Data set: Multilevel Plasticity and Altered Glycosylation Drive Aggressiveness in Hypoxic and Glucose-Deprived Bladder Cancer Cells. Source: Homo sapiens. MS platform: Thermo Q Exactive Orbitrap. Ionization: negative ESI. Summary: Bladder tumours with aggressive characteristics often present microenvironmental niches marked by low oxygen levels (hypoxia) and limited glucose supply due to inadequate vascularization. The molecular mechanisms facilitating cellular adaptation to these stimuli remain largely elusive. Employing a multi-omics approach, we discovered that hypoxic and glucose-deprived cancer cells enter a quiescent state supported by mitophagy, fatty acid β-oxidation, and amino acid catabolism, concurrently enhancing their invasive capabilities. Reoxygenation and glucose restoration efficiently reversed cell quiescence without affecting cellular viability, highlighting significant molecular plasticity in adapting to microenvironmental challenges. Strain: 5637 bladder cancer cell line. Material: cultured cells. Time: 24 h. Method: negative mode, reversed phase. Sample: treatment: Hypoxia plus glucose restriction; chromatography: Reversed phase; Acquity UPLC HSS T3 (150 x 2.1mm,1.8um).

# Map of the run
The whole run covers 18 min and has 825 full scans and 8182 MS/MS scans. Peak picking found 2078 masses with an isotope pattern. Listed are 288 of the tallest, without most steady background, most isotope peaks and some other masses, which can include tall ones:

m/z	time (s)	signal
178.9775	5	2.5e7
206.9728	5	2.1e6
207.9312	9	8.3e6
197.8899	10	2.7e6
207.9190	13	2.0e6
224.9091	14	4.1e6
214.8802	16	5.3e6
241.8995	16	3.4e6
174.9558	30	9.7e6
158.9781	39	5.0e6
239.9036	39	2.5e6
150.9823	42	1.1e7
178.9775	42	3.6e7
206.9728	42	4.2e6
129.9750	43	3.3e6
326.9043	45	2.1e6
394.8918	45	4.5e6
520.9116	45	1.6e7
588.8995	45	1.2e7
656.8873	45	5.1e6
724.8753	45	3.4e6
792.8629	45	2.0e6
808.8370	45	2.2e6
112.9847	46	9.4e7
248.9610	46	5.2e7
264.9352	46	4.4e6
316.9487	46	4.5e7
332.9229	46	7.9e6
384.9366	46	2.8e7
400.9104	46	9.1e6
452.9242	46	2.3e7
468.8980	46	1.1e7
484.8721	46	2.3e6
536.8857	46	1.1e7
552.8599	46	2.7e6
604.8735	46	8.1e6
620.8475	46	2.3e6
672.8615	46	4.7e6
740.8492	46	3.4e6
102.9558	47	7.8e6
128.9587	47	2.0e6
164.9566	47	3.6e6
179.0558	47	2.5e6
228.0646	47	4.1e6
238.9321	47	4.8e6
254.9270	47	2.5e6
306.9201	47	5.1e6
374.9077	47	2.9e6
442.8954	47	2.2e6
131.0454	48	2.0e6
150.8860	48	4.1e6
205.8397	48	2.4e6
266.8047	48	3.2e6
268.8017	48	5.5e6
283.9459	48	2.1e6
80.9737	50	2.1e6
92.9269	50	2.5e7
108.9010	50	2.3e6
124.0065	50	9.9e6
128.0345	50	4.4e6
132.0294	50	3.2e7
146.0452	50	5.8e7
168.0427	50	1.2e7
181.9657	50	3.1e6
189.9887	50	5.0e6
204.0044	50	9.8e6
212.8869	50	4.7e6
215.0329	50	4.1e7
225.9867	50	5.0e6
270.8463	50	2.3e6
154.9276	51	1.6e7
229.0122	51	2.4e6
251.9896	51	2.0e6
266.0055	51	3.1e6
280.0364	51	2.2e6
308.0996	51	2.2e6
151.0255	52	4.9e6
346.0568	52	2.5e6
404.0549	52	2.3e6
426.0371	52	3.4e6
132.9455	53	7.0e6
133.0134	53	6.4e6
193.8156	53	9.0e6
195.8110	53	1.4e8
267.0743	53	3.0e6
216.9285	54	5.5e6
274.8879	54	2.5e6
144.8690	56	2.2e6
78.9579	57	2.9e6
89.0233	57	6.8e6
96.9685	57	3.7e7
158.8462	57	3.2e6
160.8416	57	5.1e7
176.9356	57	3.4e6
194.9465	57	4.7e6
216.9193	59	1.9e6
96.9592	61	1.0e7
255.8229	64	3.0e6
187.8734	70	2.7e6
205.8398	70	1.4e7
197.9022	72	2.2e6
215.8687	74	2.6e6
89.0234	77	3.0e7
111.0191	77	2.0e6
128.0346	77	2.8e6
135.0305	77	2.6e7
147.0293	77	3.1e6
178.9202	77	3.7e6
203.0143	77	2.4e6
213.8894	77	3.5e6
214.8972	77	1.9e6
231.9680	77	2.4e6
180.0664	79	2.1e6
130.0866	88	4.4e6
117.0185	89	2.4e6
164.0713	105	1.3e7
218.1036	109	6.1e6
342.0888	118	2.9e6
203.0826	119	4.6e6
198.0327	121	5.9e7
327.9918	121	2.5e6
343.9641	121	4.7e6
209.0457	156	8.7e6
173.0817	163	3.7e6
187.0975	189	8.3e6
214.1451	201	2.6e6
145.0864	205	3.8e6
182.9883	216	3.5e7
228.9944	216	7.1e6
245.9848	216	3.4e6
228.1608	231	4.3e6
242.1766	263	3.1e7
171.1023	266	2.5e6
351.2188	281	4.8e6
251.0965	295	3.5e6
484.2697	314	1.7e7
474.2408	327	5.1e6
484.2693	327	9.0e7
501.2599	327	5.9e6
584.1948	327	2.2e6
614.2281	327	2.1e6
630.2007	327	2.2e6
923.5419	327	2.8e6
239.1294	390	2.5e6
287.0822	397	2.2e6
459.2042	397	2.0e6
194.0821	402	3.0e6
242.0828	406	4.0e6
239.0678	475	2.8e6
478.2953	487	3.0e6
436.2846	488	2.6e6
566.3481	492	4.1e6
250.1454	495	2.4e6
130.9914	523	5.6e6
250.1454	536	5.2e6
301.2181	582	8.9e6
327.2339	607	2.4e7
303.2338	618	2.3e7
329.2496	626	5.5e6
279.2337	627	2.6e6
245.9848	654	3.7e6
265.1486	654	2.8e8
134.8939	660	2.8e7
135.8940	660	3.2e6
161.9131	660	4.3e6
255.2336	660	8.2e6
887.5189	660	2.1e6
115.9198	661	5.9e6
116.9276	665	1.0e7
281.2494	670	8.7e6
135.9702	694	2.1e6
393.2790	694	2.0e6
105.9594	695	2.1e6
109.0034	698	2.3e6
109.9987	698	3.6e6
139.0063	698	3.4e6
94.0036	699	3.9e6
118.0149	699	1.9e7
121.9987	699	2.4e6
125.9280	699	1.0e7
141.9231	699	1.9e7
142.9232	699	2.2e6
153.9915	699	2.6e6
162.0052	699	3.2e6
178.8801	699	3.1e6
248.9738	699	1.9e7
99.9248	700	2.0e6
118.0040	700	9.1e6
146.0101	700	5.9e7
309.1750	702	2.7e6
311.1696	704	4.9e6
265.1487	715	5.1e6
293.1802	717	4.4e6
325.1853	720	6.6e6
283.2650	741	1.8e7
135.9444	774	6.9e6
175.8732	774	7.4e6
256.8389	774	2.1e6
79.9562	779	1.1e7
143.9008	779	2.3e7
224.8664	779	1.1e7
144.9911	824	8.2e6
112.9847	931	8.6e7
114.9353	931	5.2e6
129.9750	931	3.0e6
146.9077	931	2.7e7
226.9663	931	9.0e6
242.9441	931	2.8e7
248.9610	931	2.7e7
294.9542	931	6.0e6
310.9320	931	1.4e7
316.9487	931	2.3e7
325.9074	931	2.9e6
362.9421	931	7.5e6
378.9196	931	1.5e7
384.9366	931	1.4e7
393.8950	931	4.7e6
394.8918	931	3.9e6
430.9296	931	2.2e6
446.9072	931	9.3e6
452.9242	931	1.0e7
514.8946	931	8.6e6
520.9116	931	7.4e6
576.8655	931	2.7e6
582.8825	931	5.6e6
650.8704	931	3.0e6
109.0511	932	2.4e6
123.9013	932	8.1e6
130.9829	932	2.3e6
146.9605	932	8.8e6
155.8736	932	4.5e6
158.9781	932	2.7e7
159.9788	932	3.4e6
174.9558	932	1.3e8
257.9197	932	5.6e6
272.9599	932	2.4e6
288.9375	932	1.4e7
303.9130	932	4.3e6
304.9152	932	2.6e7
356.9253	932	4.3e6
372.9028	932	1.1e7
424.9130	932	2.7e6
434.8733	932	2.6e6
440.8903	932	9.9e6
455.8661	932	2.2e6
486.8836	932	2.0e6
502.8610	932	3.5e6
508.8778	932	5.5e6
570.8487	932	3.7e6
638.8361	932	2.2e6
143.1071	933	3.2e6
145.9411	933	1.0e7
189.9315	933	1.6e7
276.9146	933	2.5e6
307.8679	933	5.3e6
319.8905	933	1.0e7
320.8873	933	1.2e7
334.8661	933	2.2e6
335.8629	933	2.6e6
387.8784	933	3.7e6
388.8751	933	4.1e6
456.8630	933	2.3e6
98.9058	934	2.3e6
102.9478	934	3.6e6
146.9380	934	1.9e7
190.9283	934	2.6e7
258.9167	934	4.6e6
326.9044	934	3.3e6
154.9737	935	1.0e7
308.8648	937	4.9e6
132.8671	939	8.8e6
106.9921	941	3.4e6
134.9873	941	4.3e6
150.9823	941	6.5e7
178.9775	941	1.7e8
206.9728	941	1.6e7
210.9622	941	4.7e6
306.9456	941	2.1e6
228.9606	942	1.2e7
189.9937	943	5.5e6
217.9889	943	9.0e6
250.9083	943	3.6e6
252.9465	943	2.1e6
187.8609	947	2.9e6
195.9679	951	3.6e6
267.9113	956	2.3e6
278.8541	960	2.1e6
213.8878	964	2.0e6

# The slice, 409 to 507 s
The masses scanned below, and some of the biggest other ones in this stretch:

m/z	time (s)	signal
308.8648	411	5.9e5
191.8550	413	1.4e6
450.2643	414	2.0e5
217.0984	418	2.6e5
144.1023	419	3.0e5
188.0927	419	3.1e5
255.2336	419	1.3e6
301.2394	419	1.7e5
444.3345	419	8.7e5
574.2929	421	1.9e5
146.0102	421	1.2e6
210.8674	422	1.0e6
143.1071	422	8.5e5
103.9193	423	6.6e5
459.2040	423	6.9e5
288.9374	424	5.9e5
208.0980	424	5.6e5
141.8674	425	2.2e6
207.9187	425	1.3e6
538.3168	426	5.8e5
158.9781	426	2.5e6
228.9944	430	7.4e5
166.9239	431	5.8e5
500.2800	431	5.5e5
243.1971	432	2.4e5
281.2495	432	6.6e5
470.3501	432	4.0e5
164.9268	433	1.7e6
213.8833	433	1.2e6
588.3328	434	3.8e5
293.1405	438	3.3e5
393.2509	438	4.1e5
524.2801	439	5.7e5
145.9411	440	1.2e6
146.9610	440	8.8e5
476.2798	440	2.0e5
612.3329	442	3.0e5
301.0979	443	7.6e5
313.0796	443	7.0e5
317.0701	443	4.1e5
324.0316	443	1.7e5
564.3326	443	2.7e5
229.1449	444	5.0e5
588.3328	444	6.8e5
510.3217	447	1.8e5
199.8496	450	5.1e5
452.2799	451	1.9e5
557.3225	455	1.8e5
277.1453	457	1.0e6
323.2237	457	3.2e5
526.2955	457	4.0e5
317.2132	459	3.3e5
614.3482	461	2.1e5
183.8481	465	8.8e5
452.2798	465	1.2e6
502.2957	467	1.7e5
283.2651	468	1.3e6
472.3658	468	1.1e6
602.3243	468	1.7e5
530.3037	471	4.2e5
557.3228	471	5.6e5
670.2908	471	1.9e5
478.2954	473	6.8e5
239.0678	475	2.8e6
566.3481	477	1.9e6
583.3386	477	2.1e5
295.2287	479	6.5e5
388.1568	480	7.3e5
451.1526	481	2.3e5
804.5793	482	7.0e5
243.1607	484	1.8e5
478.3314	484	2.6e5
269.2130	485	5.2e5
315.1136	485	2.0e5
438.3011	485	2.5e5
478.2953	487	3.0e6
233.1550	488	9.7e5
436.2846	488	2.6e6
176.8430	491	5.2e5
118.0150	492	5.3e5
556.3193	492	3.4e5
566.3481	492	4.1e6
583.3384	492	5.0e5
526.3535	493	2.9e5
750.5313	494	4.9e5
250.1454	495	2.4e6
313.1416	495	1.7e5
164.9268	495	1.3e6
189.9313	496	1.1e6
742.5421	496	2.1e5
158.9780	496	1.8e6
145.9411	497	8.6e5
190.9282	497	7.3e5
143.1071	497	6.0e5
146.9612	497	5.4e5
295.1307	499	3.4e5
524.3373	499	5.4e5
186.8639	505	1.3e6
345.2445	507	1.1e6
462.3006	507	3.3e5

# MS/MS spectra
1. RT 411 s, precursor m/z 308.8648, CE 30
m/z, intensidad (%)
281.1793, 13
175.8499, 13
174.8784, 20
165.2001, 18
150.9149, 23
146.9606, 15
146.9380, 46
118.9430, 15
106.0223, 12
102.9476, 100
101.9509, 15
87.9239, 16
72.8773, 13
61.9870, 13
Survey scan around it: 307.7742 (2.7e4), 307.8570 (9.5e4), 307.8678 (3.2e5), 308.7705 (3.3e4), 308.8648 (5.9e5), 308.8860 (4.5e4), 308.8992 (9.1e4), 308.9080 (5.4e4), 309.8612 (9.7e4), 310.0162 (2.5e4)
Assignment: Reads as inorganic or metal-containing ion. Estimated probability 0.65.

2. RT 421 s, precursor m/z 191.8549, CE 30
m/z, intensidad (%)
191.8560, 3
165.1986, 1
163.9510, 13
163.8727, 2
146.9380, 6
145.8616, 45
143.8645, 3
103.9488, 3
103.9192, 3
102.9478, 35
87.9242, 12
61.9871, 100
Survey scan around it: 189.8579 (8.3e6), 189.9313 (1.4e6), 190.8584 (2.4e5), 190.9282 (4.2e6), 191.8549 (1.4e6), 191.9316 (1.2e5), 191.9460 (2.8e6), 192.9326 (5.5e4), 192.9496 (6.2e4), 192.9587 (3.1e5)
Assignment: Reads as inorganic or metal-containing ion. Estimated probability 0.80. The spectrum may be mixed.

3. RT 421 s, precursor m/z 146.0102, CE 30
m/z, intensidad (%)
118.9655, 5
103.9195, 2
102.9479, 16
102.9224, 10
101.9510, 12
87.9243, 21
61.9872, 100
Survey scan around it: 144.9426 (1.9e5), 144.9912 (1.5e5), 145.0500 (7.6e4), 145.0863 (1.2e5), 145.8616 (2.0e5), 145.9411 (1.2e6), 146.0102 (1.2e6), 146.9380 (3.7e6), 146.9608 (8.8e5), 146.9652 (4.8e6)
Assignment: Reads as inorganic or metal-containing ion. This scan alone may not settle the call. Estimated probability 0.78. The spectrum may be mixed.

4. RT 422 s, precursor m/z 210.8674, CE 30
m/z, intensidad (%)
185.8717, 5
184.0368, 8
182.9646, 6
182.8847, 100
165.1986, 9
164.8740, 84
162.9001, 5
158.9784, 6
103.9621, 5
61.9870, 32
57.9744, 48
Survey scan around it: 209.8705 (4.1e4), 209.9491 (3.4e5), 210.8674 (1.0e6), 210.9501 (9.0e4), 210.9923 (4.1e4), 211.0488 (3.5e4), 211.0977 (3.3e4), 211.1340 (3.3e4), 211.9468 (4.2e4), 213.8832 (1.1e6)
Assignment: Reads as inorganic or metal-containing ion. Estimated probability 0.80.

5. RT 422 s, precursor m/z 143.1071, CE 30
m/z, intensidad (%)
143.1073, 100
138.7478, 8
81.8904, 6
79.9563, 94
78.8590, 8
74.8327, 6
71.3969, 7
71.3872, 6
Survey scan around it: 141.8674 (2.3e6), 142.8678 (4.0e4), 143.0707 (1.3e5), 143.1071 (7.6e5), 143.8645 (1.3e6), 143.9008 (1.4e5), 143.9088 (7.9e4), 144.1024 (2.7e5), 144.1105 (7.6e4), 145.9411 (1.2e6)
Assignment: Reads as inorganic or metal-containing ion. This scan alone may not settle the call. Estimated probability 0.78. The spectrum may be mixed.

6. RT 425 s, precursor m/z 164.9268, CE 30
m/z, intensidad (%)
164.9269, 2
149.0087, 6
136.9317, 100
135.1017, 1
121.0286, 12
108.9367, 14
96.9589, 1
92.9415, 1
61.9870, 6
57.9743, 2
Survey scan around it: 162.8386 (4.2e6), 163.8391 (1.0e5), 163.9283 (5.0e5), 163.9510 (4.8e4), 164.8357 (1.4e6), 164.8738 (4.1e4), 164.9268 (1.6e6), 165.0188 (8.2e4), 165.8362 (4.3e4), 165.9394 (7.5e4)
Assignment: Reads as inorganic or metal-containing ion. Estimated probability 0.80. The spectrum may be mixed.

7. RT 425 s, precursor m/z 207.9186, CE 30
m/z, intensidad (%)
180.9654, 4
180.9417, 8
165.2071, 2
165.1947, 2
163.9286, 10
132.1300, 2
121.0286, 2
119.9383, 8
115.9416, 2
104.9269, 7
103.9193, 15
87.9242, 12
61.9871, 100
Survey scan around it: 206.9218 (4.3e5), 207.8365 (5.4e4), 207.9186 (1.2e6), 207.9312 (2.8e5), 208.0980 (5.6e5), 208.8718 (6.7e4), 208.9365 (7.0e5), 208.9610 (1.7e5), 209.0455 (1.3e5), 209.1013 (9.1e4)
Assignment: Reads as inorganic or metal-containing ion. Estimated probability 0.80.

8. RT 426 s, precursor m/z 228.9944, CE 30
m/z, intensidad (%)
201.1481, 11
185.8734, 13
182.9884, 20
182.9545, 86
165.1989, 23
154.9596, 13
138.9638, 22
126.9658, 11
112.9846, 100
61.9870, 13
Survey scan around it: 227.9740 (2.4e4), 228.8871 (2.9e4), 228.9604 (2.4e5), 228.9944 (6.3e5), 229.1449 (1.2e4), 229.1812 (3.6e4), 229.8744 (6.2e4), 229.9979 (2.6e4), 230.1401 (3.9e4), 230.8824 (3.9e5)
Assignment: Ion formula probably C4H3F6O4-. Some main peaks are unassigned, so the spectrum may be mixed.

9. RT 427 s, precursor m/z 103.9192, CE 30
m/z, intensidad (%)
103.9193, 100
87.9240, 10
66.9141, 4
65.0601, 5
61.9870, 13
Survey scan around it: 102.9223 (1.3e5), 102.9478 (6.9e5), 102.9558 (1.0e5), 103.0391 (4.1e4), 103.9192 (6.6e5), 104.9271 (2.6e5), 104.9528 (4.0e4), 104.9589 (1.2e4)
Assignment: Reads as inorganic or metal-containing ion. Estimated probability 0.65.

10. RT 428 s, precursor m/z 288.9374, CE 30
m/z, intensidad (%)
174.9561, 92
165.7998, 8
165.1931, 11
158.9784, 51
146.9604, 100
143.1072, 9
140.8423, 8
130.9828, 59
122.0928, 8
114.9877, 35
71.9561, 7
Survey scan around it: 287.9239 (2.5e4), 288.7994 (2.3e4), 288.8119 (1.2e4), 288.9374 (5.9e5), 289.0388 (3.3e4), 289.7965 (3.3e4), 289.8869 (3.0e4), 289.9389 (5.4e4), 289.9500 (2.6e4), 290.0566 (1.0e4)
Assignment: Reads as inorganic or metal-containing ion. Estimated probability 0.80.

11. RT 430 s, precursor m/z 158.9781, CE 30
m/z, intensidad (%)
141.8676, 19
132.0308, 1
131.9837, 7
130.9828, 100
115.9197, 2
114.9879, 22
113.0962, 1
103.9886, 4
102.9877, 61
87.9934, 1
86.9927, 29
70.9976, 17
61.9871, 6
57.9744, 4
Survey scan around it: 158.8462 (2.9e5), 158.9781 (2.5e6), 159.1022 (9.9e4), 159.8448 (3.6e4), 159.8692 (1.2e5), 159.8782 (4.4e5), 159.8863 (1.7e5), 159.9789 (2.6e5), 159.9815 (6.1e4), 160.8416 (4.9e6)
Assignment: Mass differences fit CO to 130.9828, CO2 to 114.9879.

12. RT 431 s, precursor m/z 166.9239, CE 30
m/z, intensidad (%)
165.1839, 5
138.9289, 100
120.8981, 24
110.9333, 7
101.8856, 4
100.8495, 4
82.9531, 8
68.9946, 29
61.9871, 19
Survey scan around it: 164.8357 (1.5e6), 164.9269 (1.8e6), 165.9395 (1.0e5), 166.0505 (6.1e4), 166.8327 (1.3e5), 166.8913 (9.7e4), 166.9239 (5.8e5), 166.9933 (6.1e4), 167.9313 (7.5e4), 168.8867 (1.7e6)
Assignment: Reads as inorganic or metal-containing ion. Estimated probability 0.80.

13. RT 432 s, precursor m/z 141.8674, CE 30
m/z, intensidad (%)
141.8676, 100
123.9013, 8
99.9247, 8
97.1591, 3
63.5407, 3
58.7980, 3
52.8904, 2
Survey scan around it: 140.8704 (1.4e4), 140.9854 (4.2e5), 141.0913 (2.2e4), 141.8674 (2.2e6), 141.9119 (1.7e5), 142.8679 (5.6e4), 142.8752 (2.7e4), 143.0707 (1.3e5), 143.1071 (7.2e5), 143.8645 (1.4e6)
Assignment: Reads as inorganic or metal-containing ion. This scan alone may not settle the call. Estimated probability 0.78.

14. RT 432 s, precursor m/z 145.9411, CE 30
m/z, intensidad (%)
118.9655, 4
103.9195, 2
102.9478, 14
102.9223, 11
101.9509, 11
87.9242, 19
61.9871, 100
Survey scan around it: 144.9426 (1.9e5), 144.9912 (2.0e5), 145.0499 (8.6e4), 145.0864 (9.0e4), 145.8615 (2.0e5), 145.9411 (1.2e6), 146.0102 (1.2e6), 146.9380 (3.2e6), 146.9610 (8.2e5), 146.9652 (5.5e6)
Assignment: Reads as inorganic or metal-containing ion. Estimated probability 0.80. The spectrum may be mixed.

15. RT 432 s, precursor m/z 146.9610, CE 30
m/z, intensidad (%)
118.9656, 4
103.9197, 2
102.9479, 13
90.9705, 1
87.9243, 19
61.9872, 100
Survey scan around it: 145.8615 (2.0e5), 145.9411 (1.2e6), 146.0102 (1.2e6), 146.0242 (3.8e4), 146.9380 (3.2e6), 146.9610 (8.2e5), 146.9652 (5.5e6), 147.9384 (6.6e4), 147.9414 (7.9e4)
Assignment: Reads as inorganic or metal-containing ion. Estimated probability 0.80. The spectrum may be mixed.

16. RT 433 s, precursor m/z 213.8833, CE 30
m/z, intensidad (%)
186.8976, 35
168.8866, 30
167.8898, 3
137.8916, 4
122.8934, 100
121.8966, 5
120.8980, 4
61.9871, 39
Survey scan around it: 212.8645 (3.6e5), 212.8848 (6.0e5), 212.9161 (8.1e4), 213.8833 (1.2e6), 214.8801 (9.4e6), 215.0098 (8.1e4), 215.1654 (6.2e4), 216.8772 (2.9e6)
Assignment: Reads as inorganic or metal-containing ion. Estimated probability 0.80.

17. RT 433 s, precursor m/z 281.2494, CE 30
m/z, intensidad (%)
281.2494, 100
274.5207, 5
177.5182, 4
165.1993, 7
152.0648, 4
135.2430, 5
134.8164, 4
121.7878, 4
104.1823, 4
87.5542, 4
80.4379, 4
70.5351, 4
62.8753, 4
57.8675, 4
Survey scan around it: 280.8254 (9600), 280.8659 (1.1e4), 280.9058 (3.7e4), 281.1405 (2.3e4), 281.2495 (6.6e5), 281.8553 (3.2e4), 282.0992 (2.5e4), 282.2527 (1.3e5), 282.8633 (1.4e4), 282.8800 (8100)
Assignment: Ion formula probably C18H33O2-. This scan alone may not settle the call.

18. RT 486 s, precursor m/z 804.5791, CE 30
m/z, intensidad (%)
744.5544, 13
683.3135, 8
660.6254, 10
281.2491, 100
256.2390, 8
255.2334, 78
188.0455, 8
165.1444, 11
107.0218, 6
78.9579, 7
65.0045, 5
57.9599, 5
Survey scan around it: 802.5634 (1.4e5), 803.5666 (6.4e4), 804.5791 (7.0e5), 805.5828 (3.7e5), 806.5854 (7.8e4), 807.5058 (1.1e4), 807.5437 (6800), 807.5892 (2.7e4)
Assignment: [M+HCOO]- of PC 16:0_18:1, C42H82NO8P (rule-based lipid annotation). Chain lengths come from the fragments; sn-positions and double-bond positions are open.
Assigned peaks: 744.5544 = C41H79NO8P- (loss of C2H4O2) | 281.2491 = C18H33O2- | 255.2334 = C16H31O2-

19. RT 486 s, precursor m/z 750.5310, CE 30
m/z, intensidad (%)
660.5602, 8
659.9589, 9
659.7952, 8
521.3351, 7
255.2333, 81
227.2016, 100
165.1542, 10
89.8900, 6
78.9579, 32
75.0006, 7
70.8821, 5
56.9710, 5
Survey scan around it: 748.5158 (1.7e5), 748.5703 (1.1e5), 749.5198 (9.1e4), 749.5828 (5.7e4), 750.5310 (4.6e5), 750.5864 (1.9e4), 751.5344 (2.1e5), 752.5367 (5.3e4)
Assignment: C39H77NO10P-; most likely C38H76NO8P as [M+HCOO]-. No structure assigned. Estimated probability 0.91.
Assigned peaks: 255.2333 = C16H31O2- | 227.2016 = C14H27O2-

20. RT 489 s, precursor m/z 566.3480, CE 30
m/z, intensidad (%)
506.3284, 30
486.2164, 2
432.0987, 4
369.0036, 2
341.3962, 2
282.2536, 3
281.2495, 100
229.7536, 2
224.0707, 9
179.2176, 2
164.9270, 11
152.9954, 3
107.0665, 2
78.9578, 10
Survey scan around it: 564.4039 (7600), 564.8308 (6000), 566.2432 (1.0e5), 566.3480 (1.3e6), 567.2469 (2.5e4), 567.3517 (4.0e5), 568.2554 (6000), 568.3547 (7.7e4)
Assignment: lysophosphatidylcholine; LPC 18:1; C26H52NO7P; [M+HCOO]-. The chain is known only by its carbons and double bonds.
Assigned peaks: 506.3284 = C25H49NO7P- (loss of C2H4O2) | 281.2495 = C18H33O2- | 224.0707 = C7H15NO5P-

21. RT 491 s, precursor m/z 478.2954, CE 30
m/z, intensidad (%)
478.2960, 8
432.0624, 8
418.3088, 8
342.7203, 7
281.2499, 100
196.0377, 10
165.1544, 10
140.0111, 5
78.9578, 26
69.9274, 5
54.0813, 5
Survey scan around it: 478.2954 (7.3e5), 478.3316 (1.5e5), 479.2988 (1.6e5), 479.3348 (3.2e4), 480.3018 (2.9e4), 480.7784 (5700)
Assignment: Level 3: LPE 18:1 | C23H46NO7P | [M-H]-. The chain is known only by its carbons and double bonds.
Assigned peaks: 478.2960 = C23H45NO7P- (precursor) | 281.2499 = C18H33O2-

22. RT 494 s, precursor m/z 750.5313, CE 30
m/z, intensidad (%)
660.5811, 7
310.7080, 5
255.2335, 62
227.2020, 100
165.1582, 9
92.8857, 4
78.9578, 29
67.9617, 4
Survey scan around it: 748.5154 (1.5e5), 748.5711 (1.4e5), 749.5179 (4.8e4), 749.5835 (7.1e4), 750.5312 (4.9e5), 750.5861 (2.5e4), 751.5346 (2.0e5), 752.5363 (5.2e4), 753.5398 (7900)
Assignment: C39H77NO10P-; most likely C38H76NO8P as [M+HCOO]-. No structure assigned. Estimated probability 0.93.
Assigned peaks: 255.2335 = C16H31O2- | 227.2020 = C14H27O2-

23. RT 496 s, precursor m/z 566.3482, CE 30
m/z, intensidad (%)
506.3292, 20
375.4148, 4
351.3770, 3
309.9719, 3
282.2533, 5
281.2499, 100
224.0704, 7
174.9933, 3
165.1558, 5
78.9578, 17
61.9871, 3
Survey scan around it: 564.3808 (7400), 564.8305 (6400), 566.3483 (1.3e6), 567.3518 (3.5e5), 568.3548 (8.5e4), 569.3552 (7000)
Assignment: Lipid: LPC 18:1 (C26H52NO7P, [M+HCOO]-).
Assigned peaks: 506.3292 = C25H49NO7P- (loss of C2H4O2) | 281.2499 = C18H33O2- | 224.0704 = C7H15NO5P-

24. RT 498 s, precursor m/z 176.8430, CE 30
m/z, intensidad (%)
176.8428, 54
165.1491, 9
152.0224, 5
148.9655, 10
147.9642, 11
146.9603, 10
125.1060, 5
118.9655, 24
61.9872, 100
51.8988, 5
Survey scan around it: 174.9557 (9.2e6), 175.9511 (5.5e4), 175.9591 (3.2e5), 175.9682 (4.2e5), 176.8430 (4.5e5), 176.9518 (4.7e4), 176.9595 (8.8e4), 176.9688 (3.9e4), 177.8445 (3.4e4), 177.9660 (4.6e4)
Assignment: Reads as inorganic or metal-containing ion. Estimated probability 0.80.

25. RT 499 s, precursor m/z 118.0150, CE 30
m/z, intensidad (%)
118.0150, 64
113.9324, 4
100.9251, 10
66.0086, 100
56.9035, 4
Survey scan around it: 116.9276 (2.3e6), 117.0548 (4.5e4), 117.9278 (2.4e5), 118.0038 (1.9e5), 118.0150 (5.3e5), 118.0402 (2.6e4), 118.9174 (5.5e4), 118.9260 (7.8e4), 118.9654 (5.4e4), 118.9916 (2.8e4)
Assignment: Composition C3H4NO4-; not identified further. This scan alone may not settle the call.

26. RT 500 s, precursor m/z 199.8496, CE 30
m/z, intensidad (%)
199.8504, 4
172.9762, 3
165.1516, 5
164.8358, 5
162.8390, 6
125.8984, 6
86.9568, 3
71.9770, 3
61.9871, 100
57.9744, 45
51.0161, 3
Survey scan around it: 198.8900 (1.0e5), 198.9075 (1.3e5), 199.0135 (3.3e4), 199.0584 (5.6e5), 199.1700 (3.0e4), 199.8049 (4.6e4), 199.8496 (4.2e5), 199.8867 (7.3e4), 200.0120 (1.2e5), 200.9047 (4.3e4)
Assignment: Reads as inorganic or metal-containing ion. Estimated probability 0.80. The spectrum may be mixed.

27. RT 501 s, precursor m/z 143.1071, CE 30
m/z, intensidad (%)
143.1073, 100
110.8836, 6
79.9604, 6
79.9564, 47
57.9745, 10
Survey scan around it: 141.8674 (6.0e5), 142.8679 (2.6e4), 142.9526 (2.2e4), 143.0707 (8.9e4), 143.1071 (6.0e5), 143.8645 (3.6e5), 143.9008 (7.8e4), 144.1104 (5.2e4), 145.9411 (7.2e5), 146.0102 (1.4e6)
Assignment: Reads as inorganic or metal-containing ion. This scan alone may not settle the call. Estimated probability 0.78. The spectrum may be mixed.

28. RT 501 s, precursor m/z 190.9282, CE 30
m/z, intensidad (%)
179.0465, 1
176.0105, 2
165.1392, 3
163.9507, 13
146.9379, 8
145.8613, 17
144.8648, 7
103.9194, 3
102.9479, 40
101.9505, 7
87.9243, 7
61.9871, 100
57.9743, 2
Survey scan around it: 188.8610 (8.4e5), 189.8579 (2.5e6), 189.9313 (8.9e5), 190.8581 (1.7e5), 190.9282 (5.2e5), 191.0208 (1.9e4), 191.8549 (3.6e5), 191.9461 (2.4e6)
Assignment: Reads as inorganic or metal-containing ion. Estimated probability 0.80.

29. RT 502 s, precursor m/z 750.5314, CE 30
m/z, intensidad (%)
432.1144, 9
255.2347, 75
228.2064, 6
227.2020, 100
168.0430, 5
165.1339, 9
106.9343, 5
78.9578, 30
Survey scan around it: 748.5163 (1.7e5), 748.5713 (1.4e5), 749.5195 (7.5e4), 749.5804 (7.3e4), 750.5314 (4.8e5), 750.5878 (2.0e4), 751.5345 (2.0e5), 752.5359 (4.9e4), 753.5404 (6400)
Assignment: C39H77NO10P-; most likely C38H76NO8P as [M+HCOO]-. No structure assigned. Estimated probability 0.94.
Assigned peaks: 255.2347 = C16H31O2- | 227.2020 = C14H27O2- | 168.0430 = C4H11NO4P-

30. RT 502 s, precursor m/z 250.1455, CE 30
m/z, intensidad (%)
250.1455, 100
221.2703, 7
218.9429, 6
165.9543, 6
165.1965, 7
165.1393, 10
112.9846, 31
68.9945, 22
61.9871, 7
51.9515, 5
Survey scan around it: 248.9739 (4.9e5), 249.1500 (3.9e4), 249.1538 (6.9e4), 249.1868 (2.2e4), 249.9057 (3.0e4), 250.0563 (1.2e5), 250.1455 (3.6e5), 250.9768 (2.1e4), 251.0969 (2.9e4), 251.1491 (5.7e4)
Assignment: Ion formula probably C14H20NO3-. This scan alone may not settle the call.

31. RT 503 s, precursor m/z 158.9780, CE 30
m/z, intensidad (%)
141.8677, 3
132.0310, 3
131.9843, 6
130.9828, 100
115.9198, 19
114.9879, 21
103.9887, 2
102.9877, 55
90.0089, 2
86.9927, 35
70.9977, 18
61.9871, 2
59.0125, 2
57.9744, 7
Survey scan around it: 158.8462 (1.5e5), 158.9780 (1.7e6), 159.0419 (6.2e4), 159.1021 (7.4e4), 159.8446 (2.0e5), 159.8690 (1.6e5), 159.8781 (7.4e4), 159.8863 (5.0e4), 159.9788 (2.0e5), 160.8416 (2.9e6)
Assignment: Mass differences fit CO to 130.9828, CO2 to 114.9879.

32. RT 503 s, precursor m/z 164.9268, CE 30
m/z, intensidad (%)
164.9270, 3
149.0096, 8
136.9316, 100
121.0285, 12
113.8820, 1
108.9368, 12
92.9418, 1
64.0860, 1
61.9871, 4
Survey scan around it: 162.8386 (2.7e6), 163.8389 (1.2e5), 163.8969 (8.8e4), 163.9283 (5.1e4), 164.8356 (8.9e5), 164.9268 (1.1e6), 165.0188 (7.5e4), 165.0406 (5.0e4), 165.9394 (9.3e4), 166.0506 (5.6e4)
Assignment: Reads as inorganic or metal-containing ion. Estimated probability 0.80.

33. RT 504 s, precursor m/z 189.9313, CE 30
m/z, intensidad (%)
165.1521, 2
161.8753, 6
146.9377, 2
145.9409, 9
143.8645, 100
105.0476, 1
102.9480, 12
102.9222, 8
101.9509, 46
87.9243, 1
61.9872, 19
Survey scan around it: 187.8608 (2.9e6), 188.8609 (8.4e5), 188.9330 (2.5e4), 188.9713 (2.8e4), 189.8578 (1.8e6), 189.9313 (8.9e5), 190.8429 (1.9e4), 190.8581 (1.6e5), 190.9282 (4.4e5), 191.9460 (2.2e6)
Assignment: Reads as inorganic or metal-containing ion. Estimated probability 0.80. The spectrum may be mixed.

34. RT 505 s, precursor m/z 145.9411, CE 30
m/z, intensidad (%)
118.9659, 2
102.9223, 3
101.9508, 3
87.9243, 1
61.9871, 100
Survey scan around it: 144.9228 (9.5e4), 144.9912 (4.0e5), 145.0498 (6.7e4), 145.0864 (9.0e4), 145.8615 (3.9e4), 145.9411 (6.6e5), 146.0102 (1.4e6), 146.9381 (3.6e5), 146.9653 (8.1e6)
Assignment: Reads as inorganic or metal-containing ion. Estimated probability 0.80. The spectrum may be mixed.

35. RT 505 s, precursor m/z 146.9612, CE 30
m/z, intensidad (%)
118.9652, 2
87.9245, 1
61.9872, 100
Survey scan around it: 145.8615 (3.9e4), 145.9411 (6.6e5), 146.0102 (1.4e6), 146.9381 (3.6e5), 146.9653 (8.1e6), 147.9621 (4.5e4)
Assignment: Reads as inorganic or metal-containing ion. Estimated probability 0.80. The spectrum may be mixed.

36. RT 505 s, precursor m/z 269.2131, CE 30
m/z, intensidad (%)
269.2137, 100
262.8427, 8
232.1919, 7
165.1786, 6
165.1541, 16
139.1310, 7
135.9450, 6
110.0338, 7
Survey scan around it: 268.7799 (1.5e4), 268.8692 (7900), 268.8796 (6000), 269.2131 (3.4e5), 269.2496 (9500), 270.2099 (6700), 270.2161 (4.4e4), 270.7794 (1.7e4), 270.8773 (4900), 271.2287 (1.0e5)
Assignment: Ion formula probably C16H29O3-. This scan alone may not settle the call.

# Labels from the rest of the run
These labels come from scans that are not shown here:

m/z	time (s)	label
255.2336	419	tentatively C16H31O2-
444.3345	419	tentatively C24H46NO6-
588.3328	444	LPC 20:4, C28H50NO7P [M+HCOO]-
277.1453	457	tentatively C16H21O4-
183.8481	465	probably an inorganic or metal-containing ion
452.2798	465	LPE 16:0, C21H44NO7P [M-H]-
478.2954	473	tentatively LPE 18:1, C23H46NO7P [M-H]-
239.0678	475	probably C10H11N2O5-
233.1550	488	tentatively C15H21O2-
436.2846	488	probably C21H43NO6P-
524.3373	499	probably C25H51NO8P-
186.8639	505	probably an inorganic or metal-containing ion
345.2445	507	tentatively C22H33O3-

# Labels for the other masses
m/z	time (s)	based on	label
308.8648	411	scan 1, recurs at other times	probably an inorganic or metal-containing ion (perhaps background, or a peak's tail)
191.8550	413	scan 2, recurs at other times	probably an inorganic or metal-containing ion (perhaps background, or a peak's tail)
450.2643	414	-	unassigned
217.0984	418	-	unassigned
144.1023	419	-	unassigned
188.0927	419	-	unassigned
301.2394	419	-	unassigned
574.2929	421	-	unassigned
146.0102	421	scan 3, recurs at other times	probably an inorganic or metal-containing ion (perhaps background, or a peak's tail)
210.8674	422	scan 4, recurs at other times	probably an inorganic or metal-containing ion (perhaps background, or a peak's tail)
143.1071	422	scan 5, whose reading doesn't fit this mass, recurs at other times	unassigned (perhaps background, or a peak's tail)
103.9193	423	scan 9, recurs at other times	probably an inorganic or metal-containing ion (perhaps background, or a peak's tail)
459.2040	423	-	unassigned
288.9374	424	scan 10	probably an inorganic or metal-containing ion
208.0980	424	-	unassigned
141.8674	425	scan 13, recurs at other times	probably an inorganic or metal-containing ion (perhaps background, or a peak's tail)
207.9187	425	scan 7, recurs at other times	probably an inorganic or metal-containing ion (perhaps background, or a peak's tail)
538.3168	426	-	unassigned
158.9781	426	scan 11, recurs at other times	unassigned (perhaps background, or a peak's tail)
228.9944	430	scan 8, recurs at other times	tentatively C4H3F6O4- (the spectrum may be mixed) (perhaps background, or a peak's tail)
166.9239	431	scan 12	probably an inorganic or metal-containing ion
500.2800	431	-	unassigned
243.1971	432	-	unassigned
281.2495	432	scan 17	tentatively C18H33O2-
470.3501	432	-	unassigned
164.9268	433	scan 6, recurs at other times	probably an inorganic or metal-containing ion (perhaps background, or a peak's tail)
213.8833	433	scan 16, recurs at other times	probably an inorganic or metal-containing ion (perhaps background, or a peak's tail)
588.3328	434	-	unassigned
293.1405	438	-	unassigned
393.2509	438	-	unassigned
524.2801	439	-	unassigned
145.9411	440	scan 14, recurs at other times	probably an inorganic or metal-containing ion (perhaps background, or a peak's tail)
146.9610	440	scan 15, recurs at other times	probably an inorganic or metal-containing ion (perhaps background, or a peak's tail)
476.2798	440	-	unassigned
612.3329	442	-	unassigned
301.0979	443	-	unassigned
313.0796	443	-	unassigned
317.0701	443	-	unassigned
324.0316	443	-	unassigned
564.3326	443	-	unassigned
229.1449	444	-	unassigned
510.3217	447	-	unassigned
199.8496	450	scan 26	probably an inorganic or metal-containing ion
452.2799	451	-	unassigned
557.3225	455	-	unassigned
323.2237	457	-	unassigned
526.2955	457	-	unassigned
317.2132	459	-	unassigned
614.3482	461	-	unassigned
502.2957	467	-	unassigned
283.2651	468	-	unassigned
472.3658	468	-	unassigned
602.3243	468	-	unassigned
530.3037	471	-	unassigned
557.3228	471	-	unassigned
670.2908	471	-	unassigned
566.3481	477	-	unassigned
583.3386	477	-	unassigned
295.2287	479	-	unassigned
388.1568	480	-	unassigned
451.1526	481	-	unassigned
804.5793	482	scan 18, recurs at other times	PC 16:0_18:1, C42H82NO8P [M+HCOO]- (perhaps background, or a peak's tail)
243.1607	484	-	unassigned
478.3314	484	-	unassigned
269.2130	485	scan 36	tentatively C16H29O3-
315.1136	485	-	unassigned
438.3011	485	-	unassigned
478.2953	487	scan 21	LPE 18:1, C23H46NO7P [M-H]-
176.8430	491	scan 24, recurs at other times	probably an inorganic or metal-containing ion (perhaps background, or a peak's tail)
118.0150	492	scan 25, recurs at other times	probably C3H4NO4- (perhaps background, or a peak's tail)
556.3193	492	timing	probably [M+Cl]- of the molecule that gives 566.3481 (LPC 18:1)
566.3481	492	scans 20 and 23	LPC 18:1, C26H52NO7P [M+HCOO]-
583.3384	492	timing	probably [M+NO3]- of the molecule that gives 566.3481 (LPC 18:1)
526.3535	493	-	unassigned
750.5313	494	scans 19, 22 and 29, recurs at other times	probably C38H76NO8P [M+HCOO]- (perhaps background, or a peak's tail)
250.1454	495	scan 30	tentatively C14H20NO3-
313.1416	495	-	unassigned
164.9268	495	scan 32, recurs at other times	probably an inorganic or metal-containing ion (perhaps background, or a peak's tail)
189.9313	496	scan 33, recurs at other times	probably an inorganic or metal-containing ion (perhaps background, or a peak's tail)
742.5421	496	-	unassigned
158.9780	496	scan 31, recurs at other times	unassigned (perhaps background, or a peak's tail)
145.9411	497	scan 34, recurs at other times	probably an inorganic or metal-containing ion (perhaps background, or a peak's tail)
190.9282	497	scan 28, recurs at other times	probably an inorganic or metal-containing ion (perhaps background, or a peak's tail)
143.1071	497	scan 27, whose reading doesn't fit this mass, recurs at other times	unassigned (perhaps background, or a peak's tail)
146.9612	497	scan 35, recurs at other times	probably an inorganic or metal-containing ion (perhaps background, or a peak's tail)
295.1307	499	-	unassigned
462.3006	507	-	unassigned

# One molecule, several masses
- At 492 s, 3 masses probably come from one molecule, LPC 18:1 (C26H52NO7P): 566.3481 [M+HCOO]-, 556.3193 [M+Cl]- and 583.3384 [M+NO3]-.